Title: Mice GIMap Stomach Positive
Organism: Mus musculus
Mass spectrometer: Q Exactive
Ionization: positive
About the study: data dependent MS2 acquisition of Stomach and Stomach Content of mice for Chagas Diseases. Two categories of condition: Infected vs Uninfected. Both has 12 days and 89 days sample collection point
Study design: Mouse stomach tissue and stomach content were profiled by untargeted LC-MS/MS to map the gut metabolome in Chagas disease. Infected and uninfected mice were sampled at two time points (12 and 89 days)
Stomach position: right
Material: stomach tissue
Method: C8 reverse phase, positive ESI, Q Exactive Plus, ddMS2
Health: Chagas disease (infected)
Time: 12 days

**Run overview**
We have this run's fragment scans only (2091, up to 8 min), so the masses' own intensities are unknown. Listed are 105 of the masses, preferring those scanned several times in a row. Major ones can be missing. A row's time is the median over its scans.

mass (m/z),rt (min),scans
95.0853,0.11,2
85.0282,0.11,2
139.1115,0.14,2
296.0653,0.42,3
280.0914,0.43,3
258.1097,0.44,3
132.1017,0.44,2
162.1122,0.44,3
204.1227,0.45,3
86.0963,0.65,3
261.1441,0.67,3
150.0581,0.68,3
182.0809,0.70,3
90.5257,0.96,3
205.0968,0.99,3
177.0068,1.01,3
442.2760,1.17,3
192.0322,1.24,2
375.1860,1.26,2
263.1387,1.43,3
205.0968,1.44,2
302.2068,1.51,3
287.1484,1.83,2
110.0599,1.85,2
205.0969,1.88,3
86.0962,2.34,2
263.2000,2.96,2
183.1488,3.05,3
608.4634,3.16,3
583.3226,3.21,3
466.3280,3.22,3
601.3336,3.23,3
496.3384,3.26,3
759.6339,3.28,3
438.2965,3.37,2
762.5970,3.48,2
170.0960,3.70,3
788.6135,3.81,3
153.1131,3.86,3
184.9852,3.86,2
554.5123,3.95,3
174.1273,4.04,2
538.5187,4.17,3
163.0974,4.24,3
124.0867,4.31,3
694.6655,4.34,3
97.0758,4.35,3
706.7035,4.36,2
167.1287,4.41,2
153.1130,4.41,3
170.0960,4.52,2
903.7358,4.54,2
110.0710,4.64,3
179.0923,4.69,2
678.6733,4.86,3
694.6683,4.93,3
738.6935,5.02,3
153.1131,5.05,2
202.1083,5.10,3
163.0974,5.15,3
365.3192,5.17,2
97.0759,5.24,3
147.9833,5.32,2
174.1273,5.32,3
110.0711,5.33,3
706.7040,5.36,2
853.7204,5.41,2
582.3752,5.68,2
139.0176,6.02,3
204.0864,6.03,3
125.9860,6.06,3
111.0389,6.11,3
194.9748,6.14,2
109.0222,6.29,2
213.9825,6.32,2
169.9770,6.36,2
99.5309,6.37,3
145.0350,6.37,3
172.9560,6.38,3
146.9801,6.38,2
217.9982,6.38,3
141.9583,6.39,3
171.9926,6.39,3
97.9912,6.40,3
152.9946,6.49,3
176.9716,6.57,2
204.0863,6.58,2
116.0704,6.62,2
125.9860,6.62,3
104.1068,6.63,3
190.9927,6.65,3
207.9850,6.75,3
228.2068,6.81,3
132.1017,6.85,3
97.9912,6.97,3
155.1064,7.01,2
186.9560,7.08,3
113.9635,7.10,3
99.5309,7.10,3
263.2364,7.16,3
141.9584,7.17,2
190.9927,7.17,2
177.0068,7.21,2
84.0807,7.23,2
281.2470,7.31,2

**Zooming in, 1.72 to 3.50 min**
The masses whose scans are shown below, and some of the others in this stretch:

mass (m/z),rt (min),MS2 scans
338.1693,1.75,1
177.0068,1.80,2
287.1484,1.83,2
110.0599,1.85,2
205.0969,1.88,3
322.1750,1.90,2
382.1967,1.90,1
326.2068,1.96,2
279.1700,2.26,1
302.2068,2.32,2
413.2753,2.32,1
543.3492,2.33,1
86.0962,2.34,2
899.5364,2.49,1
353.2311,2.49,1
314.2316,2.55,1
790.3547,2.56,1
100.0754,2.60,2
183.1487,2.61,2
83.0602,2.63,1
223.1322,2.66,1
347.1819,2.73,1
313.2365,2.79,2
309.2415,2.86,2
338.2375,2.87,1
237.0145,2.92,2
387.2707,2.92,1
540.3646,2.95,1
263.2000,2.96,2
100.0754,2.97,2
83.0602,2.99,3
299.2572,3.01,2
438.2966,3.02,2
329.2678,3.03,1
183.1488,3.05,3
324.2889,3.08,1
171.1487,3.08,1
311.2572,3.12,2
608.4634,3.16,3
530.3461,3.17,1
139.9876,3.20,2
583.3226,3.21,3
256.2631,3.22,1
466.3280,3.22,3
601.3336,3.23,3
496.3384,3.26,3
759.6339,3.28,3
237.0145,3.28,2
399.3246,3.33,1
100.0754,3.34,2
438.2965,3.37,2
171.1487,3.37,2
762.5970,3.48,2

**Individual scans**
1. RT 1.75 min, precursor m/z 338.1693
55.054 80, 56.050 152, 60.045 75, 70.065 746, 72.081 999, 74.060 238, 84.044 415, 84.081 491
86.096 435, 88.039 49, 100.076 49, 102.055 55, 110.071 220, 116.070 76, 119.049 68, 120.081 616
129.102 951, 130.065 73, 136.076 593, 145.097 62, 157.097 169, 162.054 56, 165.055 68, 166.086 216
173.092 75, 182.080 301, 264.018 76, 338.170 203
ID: Tentatively Val-Gly-Tyr, CC(C)C(N)C(=O)NCC(=O)NC(Cc1ccc(O)cc1)C(=O)O or a related isomer (C16H23N3O5, [M+H]+).
Peak formulas, by exact mass:
338.170 C16H24N3O5+ (precursor)
182.080 C9H12NO3+
173.092 C7H13N2O3+
166.086 C9H12NO2+
165.055 C9H9O3+
162.054 C9H8NO2+
157.097 C7H13N2O2+
145.097 C6H13N2O2+
136.076 C8H10NO+
130.065 C9H8N+
129.102 C6H13N2O+
120.081 C8H10N+
119.049 C8H7O+
116.070 C5H10NO2+
110.071 C5H8N3+
102.055 C4H8NO2+
100.076 C5H10NO+
88.039 C3H6NO2+
86.096 C5H12N+
84.081 C5H10N+
84.044 C4H6NO+
74.060 C3H8NO+
72.081 C4H10N+
70.065 C4H8N+
60.045 C2H6NO+
56.050 C3H6N+
55.054 C4H7+
Possible structures for C16H23N3O5 [M+H]+ (probability):
Val-Gly-Tyr, CC(C)C(N)C(=O)NCC(=O)NC(Cc1ccc(O)cc1)C(=O)O: 0.34
Gly-Val-Tyr, CC(C)C(NC(=O)CN)C(=O)NC(Cc1ccc(O)cc1)C(=O)O: 0.08
something else: 0.58

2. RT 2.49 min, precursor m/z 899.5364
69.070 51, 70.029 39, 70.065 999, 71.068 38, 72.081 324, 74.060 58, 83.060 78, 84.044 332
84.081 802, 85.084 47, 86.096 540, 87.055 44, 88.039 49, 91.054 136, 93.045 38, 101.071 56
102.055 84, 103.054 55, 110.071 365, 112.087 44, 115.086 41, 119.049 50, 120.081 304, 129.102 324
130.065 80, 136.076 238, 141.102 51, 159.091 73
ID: Low-mass fragments fit 159.091 C10H11N2+, 141.102 C7H13N2O+, 136.076 C8H10NO+, 130.065 C9H8N+, 129.102 C6H13N2O+, 120.081 C8H10N+, 110.071 C5H8N3+, 103.054 C8H7+, 102.055 C4H8NO2+, 101.071 C4H9N2O+, 91.054 C7H7+, 86.096 C5H12N+, 84.081 C5H10N+, 84.044 C4H6NO+, 83.060 C4H7N2+, 74.060 C3H8NO+, 72.081 C4H10N+, 70.065 C4H8N+, 69.070 C5H9+. Often a marker: 136.076 (tyrosine immonium), 120.081 (phenylalanine immonium), 110.071 (histidine immonium); isomers are possible.

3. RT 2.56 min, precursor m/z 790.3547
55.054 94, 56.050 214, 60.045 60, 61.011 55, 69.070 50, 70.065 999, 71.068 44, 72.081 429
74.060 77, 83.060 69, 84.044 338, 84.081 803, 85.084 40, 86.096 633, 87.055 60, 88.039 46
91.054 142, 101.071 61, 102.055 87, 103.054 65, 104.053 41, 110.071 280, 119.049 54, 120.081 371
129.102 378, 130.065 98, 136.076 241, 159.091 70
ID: Low-mass fragments fit 159.091 C10H11N2+, 136.076 C8H10NO+, 130.065 C9H8N+, 129.102 C6H13N2O+, 120.081 C8H10N+, 110.071 C5H8N3+, 103.054 C8H7+, 102.055 C4H8NO2+, 101.071 C4H9N2O+, 91.054 C7H7+, 87.055 C3H7N2O+, 86.096 C5H12N+, 84.081 C5H10N+, 84.044 C4H6NO+, 83.060 C4H7N2+, 74.060 C3H8NO+, 72.081 C4H10N+, 70.065 C4H8N+, 60.045 C2H6NO+, 56.050 C3H6N+, 55.054 C4H7+. Often a marker: 136.076 (tyrosine immonium), 120.081 (phenylalanine immonium), 110.071 (histidine immonium); isomers are possible.

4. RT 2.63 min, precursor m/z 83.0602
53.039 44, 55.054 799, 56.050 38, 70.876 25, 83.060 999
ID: Ion C4H7N2+, likely [M+H]+ of C4H6N2; structure open.

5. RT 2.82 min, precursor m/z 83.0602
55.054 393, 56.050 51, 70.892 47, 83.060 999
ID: Ion C4H7N2+, likely [M+H]+ of C4H6N2; structure open.

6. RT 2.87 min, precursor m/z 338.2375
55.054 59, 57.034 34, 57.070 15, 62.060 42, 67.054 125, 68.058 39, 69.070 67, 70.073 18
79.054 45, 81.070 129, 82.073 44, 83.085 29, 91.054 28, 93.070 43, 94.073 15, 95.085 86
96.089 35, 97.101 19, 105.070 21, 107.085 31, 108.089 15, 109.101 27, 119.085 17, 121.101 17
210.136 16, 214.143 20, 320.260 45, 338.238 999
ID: Low-mass fragments fit 121.101 C9H13+, 119.085 C9H11+, 109.101 C8H13+, 107.085 C8H11+, 105.070 C8H9+, 97.101 C7H13+, 95.085 C7H11+, 93.070 C7H9+, 91.054 C7H7+, 83.085 C6H11+, 81.070 C6H9+, 79.054 C6H7+, 69.070 C5H9+, 67.054 C5H7+, 62.060 C2H8NO+, 57.070 C4H9+, 57.034 C3H5O+, 55.054 C4H7+. Often a marker: 91.054 (benzyl or tropylium); isomers are possible.

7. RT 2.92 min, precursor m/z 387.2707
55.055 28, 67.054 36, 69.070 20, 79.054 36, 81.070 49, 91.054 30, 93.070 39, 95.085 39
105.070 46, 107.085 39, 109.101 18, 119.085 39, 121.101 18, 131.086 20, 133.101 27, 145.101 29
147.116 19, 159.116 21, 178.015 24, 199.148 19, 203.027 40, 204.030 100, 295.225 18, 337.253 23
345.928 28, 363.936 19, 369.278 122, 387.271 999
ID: Ion C19H40NaO6+, likely [M+Na]+ of C19H40O6; structure open. Likely class: Organooxygen compounds. This ion alone may not settle the call.
Peak formulas, by exact mass:
387.271 C19H40NaO6+ (precursor)
295.225 C18H31O3+
199.148 C15H19+
159.116 C12H15+
147.116 C11H15+
145.101 C11H13+
133.101 C10H13+
131.086 C10H11+
121.101 C9H13+
119.085 C9H11+
109.101 C8H13+
107.085 C8H11+
105.070 C8H9+
95.085 C7H11+
93.070 C7H9+
91.054 C7H7+
81.070 C6H9+
79.054 C6H7+
69.070 C5H9+
67.054 C5H7+
55.055 C4H7+

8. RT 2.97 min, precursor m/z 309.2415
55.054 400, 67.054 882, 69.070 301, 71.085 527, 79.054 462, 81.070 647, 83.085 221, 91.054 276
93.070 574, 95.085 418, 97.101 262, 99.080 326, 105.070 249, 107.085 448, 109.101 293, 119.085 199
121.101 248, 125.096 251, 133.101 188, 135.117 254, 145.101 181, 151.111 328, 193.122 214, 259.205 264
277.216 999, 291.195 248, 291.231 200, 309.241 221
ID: A weak lead: FA 18:3;O methyl ester, C19H32O3, [M+H]+.
Peak formulas, by exact mass:
309.241 C19H33O3+ (precursor)
291.231 C19H31O2+ loss of H2O
277.216 C18H29O2+ loss of CH4O
259.205 C18H27O+
193.122 C12H17O2+
151.111 C10H15O+
145.101 C11H13+
135.117 C10H15+
133.101 C10H13+
125.096 C8H13O+
121.101 C9H13+
119.085 C9H11+
109.101 C8H13+
107.085 C8H11+
105.070 C8H9+
99.080 C6H11O+
97.101 C7H13+
95.085 C7H11+
93.070 C7H9+
91.054 C7H7+
83.085 C6H11+
81.070 C6H9+
79.054 C6H7+
71.085 C5H11+
69.070 C5H9+
67.054 C5H7+
55.054 C4H7+

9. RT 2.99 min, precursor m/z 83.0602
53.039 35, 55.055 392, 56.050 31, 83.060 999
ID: Ion C4H7N2+, likely [M+H]+ of C4H6N2; structure open.

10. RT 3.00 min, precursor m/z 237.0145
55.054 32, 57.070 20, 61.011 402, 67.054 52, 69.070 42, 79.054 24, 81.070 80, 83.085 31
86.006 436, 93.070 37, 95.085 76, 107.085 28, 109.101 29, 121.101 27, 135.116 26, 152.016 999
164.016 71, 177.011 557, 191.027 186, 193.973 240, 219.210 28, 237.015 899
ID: Tentatively 2-(4,5-dihydro-1,3-thiazol-2-yl)-1,3-benzothiazol-6-ol, Oc1ccc2nc(C3=NCCS3)sc2c1 (C10H8N2OS2, [M+H]+). Likely class: Benzothiazoles.
Peak formulas, by exact mass:
237.015 C10H9N2OS2+ (precursor)
191.027 C9H7N2OS+ loss of CH2S
177.011 C8H5N2OS+ loss of C2H4S
164.016 C8H6NOS+ loss of C2H3NS
152.016 C7H6NOS+ loss of C3H3NS
86.006 C3H4NS+
61.011 C2H5S+
Possible structures for C10H8N2OS2 [M+H]+ (probability):
2-(4,5-dihydro-1,3-thiazol-2-yl)-1,3-benzothiazol-6-ol, Oc1ccc2nc(C3=NCCS3)sc2c1: 0.52
2-(4,5-dihydro-1,3-thiazol-2-yl)-1,2-benzothiazol-3-one, O=c1c2ccccc2sn1C1=NCCS1: 0.04
2-(4,5-dihydro-1,3-thiazol-2-yl)-1,3-benzothiazol-4-ol, Oc1cccc2sc(C3=NCCS3)nc12: 0.04
something else: 0.40

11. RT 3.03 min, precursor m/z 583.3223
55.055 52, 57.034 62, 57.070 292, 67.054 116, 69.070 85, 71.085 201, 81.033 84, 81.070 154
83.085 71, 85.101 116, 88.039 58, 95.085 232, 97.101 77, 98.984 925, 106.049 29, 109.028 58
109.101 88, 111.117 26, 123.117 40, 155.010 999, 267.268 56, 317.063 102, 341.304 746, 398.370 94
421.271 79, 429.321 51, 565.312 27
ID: A weak lead: LPI 18:0, C27H53O12P, [M+H-H2O]+.
Peak formulas, by exact mass:
429.321 C24H45O6+
421.271 C21H42O6P+
341.304 C21H41O3+
317.063 C9H18O10P+
267.268 C18H35O+
155.010 C3H8O5P+
123.117 C9H15+
109.101 C8H13+
109.028 C6H5O2+
98.984 H4O4P+
97.101 C7H13+
95.085 C7H11+
85.101 C6H13+
83.085 C6H11+
81.070 C6H9+
81.033 C5H5O+
71.085 C5H11+
69.070 C5H9+
67.054 C5H7+
57.070 C4H9+
57.034 C3H5O+
55.055 C4H7+

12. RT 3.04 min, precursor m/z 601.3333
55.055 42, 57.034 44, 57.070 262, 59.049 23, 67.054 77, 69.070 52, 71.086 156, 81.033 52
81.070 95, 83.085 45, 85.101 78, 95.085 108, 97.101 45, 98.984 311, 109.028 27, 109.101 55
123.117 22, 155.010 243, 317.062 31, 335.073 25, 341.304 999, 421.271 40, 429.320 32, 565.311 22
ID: Comes out with scan 11, and together they fit one molecule, C27H53O12P, as [M+H-H2O]+ there and [M+H]+ here. Lipid LPI 18:0 (C27H53O12P, [M+H]+); chains and positions are not fixed.
Peak formulas, by exact mass:
341.304 C21H41O3+
155.010 C3H8O5P+
109.101 C8H13+
98.984 H4O4P+
97.101 C7H13+
95.085 C7H11+
85.101 C6H13+
83.085 C6H11+
81.070 C6H9+
81.033 C5H5O+
71.086 C5H11+
69.070 C5H9+
67.054 C5H7+
57.070 C4H9+
57.034 C3H5O+
55.055 C4H7+

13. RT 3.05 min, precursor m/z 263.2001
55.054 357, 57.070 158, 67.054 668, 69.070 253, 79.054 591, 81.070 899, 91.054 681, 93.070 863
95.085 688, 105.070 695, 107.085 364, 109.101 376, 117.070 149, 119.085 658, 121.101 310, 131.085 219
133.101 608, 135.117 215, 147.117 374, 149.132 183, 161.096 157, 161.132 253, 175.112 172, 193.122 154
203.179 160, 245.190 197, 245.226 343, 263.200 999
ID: A weak lead: FA 17:3;O, C17H28O3, [M+H-H2O]+.
Peak formulas, by exact mass:
263.200 C17H27O2+ (precursor)
245.190 C17H25O+ loss of H2O
203.179 C15H23+ loss of C2H4O2
193.122 C12H17O2+ loss of C5H10
175.112 C12H15O+ loss of C5H12O
161.132 C12H17+
161.096 C11H13O+
149.132 C11H17+
147.117 C11H15+
135.117 C10H15+
133.101 C10H13+
131.085 C10H11+
121.101 C9H13+
119.085 C9H11+
117.070 C9H9+
109.101 C8H13+
107.085 C8H11+
105.070 C8H9+
95.085 C7H11+
93.070 C7H9+
91.054 C7H7+
81.070 C6H9+
79.054 C6H7+
69.070 C5H9+
67.054 C5H7+
57.070 C4H9+
55.054 C4H7+

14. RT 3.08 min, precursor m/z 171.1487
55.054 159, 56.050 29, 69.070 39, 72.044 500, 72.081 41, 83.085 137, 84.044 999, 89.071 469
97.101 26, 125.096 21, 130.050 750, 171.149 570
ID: Ion C9H19N2O+, likely [M+H]+ of C9H18N2O; structure open.
Peak formulas, by exact mass:
171.149 C9H19N2O+ (precursor)
89.071 C3H9N2O+ loss of C6H10
84.044 C4H6NO+ loss of C5H13N
83.085 C6H11+ loss of C3H8N2O
72.081 C4H10N+ loss of C5H9NO
72.044 C3H6NO+ loss of C6H13N
55.054 C4H7+

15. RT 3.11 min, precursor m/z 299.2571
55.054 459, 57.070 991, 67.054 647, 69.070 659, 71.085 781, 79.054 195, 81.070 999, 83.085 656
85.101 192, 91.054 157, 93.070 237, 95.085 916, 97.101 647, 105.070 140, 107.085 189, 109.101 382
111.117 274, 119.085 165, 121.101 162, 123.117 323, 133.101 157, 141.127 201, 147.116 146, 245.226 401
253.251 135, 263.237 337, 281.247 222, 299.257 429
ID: Ion C18H35O3+, likely [M+H]+ of C18H34O3; structure open. Likely class: Fatty Acyls.
Peak formulas, by exact mass:
299.257 C18H35O3+ (precursor)
281.247 C18H33O2+ loss of H2O
263.237 C18H31O+ loss of 2 H2O
253.251 C17H33O+ loss of CH2O2
245.226 C18H29+ loss of 3 H2O
147.116 C11H15+
141.127 C9H17O+
133.101 C10H13+
123.117 C9H15+
121.101 C9H13+
119.085 C9H11+
111.117 C8H15+
109.101 C8H13+
107.085 C8H11+
105.070 C8H9+
97.101 C7H13+
95.085 C7H11+
93.070 C7H9+
91.054 C7H7+
85.101 C6H13+
83.085 C6H11+
81.070 C6H9+
79.054 C6H7+
71.085 C5H11+
69.070 C5H9+
67.054 C5H7+
57.070 C4H9+
55.054 C4H7+

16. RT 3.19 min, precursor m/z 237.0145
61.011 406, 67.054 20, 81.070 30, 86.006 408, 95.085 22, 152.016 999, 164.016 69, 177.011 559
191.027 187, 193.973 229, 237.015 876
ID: Tentatively 2-(4,5-dihydro-1,3-thiazol-2-yl)-1,3-benzothiazol-6-ol, Oc1ccc2nc(C3=NCCS3)sc2c1 (C10H8N2OS2, [M+H]+). Likely class: Benzothiazoles.
Peak formulas, by exact mass:
237.015 C10H9N2OS2+ (precursor)
191.027 C9H7N2OS+ loss of CH2S
177.011 C8H5N2OS+ loss of C2H4S
164.016 C8H6NOS+ loss of C2H3NS
152.016 C7H6NOS+ loss of C3H3NS
86.006 C3H4NS+
61.011 C2H5S+
Possible structures for C10H8N2OS2 [M+H]+ (probability):
2-(4,5-dihydro-1,3-thiazol-2-yl)-1,3-benzothiazol-6-ol, Oc1ccc2nc(C3=NCCS3)sc2c1: 0.51
2-(4,5-dihydro-1,3-thiazol-2-yl)-1,2-benzothiazol-3-one, O=c1c2ccccc2sn1C1=NCCS1: 0.04
2-(4,5-dihydro-1,3-thiazol-2-yl)-1,3-benzothiazol-4-ol, Oc1cccc2sc(C3=NCCS3)nc12: 0.04
something else: 0.41

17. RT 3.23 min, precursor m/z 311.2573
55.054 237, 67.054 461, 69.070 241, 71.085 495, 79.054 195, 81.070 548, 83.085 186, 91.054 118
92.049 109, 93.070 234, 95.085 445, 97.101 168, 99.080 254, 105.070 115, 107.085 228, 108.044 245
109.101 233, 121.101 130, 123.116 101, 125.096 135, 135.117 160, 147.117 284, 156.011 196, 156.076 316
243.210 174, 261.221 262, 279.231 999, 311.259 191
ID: A weak lead: FA 18:2;O methyl ester, C19H34O3, [M+H]+.
Peak formulas, by exact mass:
311.259 C19H35O3+ (precursor)
279.231 C18H31O2+ loss of CH4O
261.221 C18H29O+
243.210 C18H27+
147.117 C11H15+
135.117 C10H15+
125.096 C8H13O+
123.116 C9H15+
121.101 C9H13+
109.101 C8H13+
107.085 C8H11+
105.070 C8H9+
99.080 C6H11O+
97.101 C7H13+
95.085 C7H11+
93.070 C7H9+
91.054 C7H7+
83.085 C6H11+
81.070 C6H9+
79.054 C6H7+
71.085 C5H11+
69.070 C5H9+
67.054 C5H7+
55.054 C4H7+

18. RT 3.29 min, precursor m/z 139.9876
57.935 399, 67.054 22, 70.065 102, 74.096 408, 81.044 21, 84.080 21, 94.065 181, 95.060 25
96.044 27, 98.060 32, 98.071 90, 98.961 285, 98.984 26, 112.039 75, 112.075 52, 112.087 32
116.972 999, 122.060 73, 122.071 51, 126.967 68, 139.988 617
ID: Reads as inorganic or metal-containing ion. This scan alone may not settle the call.

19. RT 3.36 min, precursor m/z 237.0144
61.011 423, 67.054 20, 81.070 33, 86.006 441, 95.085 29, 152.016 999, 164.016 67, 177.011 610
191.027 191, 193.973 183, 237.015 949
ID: Tentatively 2-(4,5-dihydro-1,3-thiazol-2-yl)-1,3-benzothiazol-6-ol, Oc1ccc2nc(C3=NCCS3)sc2c1 (C10H8N2OS2, [M+H]+). Likely class: Benzothiazoles.
Peak formulas, by exact mass:
237.015 C10H9N2OS2+ (precursor)
191.027 C9H7N2OS+ loss of CH2S
177.011 C8H5N2OS+ loss of C2H4S
164.016 C8H6NOS+ loss of C2H3NS
152.016 C7H6NOS+ loss of C3H3NS
86.006 C3H4NS+
61.011 C2H5S+
Possible structures for C10H8N2OS2 [M+H]+ (probability):
2-(4,5-dihydro-1,3-thiazol-2-yl)-1,3-benzothiazol-6-ol, Oc1ccc2nc(C3=NCCS3)sc2c1: 0.51
2-(4,5-dihydro-1,3-thiazol-2-yl)-1,2-benzothiazol-3-one, O=c1c2ccccc2sn1C1=NCCS1: 0.04
2-(4,5-dihydro-1,3-thiazol-2-yl)-1,3-benzothiazol-4-ol, Oc1cccc2sc(C3=NCCS3)nc12: 0.04
something else: 0.41

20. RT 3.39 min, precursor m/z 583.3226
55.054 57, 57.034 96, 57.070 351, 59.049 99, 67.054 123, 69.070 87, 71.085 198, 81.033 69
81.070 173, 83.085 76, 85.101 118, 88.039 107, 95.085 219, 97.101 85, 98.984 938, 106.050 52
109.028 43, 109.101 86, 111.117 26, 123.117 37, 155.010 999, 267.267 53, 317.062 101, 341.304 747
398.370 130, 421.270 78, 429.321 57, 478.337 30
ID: This mass peaks at the same time as that of scan 12, and together they fit one molecule, C27H53O12P, as [M+H]+ there and [M+H-H2O]+ here. A weak lead: LPI 18:0, C27H53O12P, [M+H-H2O]+.
Peak formulas, by exact mass:
429.321 C24H45O6+
421.270 C21H42O6P+
341.304 C21H41O3+
317.062 C9H18O10P+
267.267 C18H35O+
155.010 C3H8O5P+
109.101 C8H13+
109.028 C6H5O2+
98.984 H4O4P+
97.101 C7H13+
95.085 C7H11+
85.101 C6H13+
83.085 C6H11+
81.070 C6H9+
81.033 C5H5O+
71.085 C5H11+
69.070 C5H9+
67.054 C5H7+
59.049 C3H7O+
57.070 C4H9+
57.034 C3H5O+
55.054 C4H7+

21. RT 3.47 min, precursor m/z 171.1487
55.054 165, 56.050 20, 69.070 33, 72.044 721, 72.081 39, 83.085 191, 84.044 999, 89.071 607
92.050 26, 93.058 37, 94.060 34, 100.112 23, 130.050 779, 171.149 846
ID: Ion C9H19N2O+, likely [M+H]+ of C9H18N2O; structure open.
Peak formulas, by exact mass:
171.149 C9H19N2O+ (precursor)
89.071 C3H9N2O+ loss of C6H10
84.044 C4H6NO+ loss of C5H13N
83.085 C6H11+ loss of C3H8N2O
72.044 C3H6NO+ loss of C6H13N
55.054 C4H7+

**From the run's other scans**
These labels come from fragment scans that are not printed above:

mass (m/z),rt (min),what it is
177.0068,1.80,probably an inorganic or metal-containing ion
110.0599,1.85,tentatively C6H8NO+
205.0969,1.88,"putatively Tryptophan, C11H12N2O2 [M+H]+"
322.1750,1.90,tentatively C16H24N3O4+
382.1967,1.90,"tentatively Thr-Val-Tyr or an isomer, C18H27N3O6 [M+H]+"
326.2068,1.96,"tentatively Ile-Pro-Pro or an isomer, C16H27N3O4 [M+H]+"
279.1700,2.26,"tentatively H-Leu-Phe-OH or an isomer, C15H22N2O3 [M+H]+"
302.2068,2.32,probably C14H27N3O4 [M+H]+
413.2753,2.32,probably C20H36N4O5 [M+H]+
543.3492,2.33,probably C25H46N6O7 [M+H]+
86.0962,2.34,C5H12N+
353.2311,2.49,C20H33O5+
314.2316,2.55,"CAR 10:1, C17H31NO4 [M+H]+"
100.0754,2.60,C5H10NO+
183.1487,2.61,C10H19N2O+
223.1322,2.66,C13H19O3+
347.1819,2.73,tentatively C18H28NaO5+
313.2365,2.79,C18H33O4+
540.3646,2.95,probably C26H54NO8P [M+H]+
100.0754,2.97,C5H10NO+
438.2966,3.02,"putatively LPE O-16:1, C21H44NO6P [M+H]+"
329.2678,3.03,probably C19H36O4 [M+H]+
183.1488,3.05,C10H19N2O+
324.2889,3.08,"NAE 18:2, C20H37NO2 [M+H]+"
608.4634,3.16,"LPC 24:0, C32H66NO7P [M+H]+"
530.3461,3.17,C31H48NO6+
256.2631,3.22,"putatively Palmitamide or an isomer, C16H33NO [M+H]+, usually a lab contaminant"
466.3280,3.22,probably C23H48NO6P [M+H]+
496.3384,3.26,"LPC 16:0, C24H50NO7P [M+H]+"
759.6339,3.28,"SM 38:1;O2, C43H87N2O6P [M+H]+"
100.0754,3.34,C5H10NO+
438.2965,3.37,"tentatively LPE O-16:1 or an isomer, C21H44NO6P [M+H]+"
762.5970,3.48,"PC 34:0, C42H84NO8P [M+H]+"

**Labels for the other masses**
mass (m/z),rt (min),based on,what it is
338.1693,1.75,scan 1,"tentatively Val-Gly-Tyr or an isomer, C16H23N3O5 [M+H]+"
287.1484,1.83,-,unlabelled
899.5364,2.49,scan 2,unlabelled
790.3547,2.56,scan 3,unlabelled
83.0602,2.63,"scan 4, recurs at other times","probably C4H6N2 [M+H]+ (perhaps background, or a peak's tail)"
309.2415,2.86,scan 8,"tentatively FA 18:3;O methyl ester, C19H32O3 [M+H]+"
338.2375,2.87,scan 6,unlabelled
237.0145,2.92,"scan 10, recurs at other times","tentatively 2-(4,5-dihydro-1,3-thiazol-2-yl)-1,3-benzothiazol-6-ol, C10H8N2OS2 [M+H]+ (perhaps background, or a peak's tail)"
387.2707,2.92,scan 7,probably C19H40O6 [M+Na]+
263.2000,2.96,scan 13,"tentatively FA 17:3;O, C17H28O3 [M+H-H2O]+"
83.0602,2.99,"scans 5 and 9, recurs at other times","probably C4H6N2 [M+H]+ (perhaps background, or a peak's tail)"
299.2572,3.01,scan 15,probably C18H34O3 [M+H]+
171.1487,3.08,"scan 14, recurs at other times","probably C9H18N2O [M+H]+ (perhaps background, or a peak's tail)"
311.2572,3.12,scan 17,"tentatively FA 18:2;O methyl ester, C19H34O3 [M+H]+"
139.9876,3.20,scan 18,probably an inorganic or metal-containing ion
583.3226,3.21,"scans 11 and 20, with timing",probably [M+H-H2O]+ of the molecule that gives 601.3336 (LPI 18:0)
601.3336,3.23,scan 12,"LPI 18:0, C27H53O12P [M+H]+"
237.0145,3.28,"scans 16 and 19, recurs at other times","tentatively 2-(4,5-dihydro-1,3-thiazol-2-yl)-1,3-benzothiazol-6-ol, C10H8N2OS2 [M+H]+ (perhaps background, or a peak's tail)"
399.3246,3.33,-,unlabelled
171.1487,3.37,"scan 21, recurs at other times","probably C9H18N2O [M+H]+ (perhaps background, or a peak's tail)"

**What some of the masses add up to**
- At 3.23 min, 2 masses probably come from one molecule, LPI 18:0 (C27H53O12P): 601.3336 [M+H]+ and 583.3226 [M+H-H2O]+.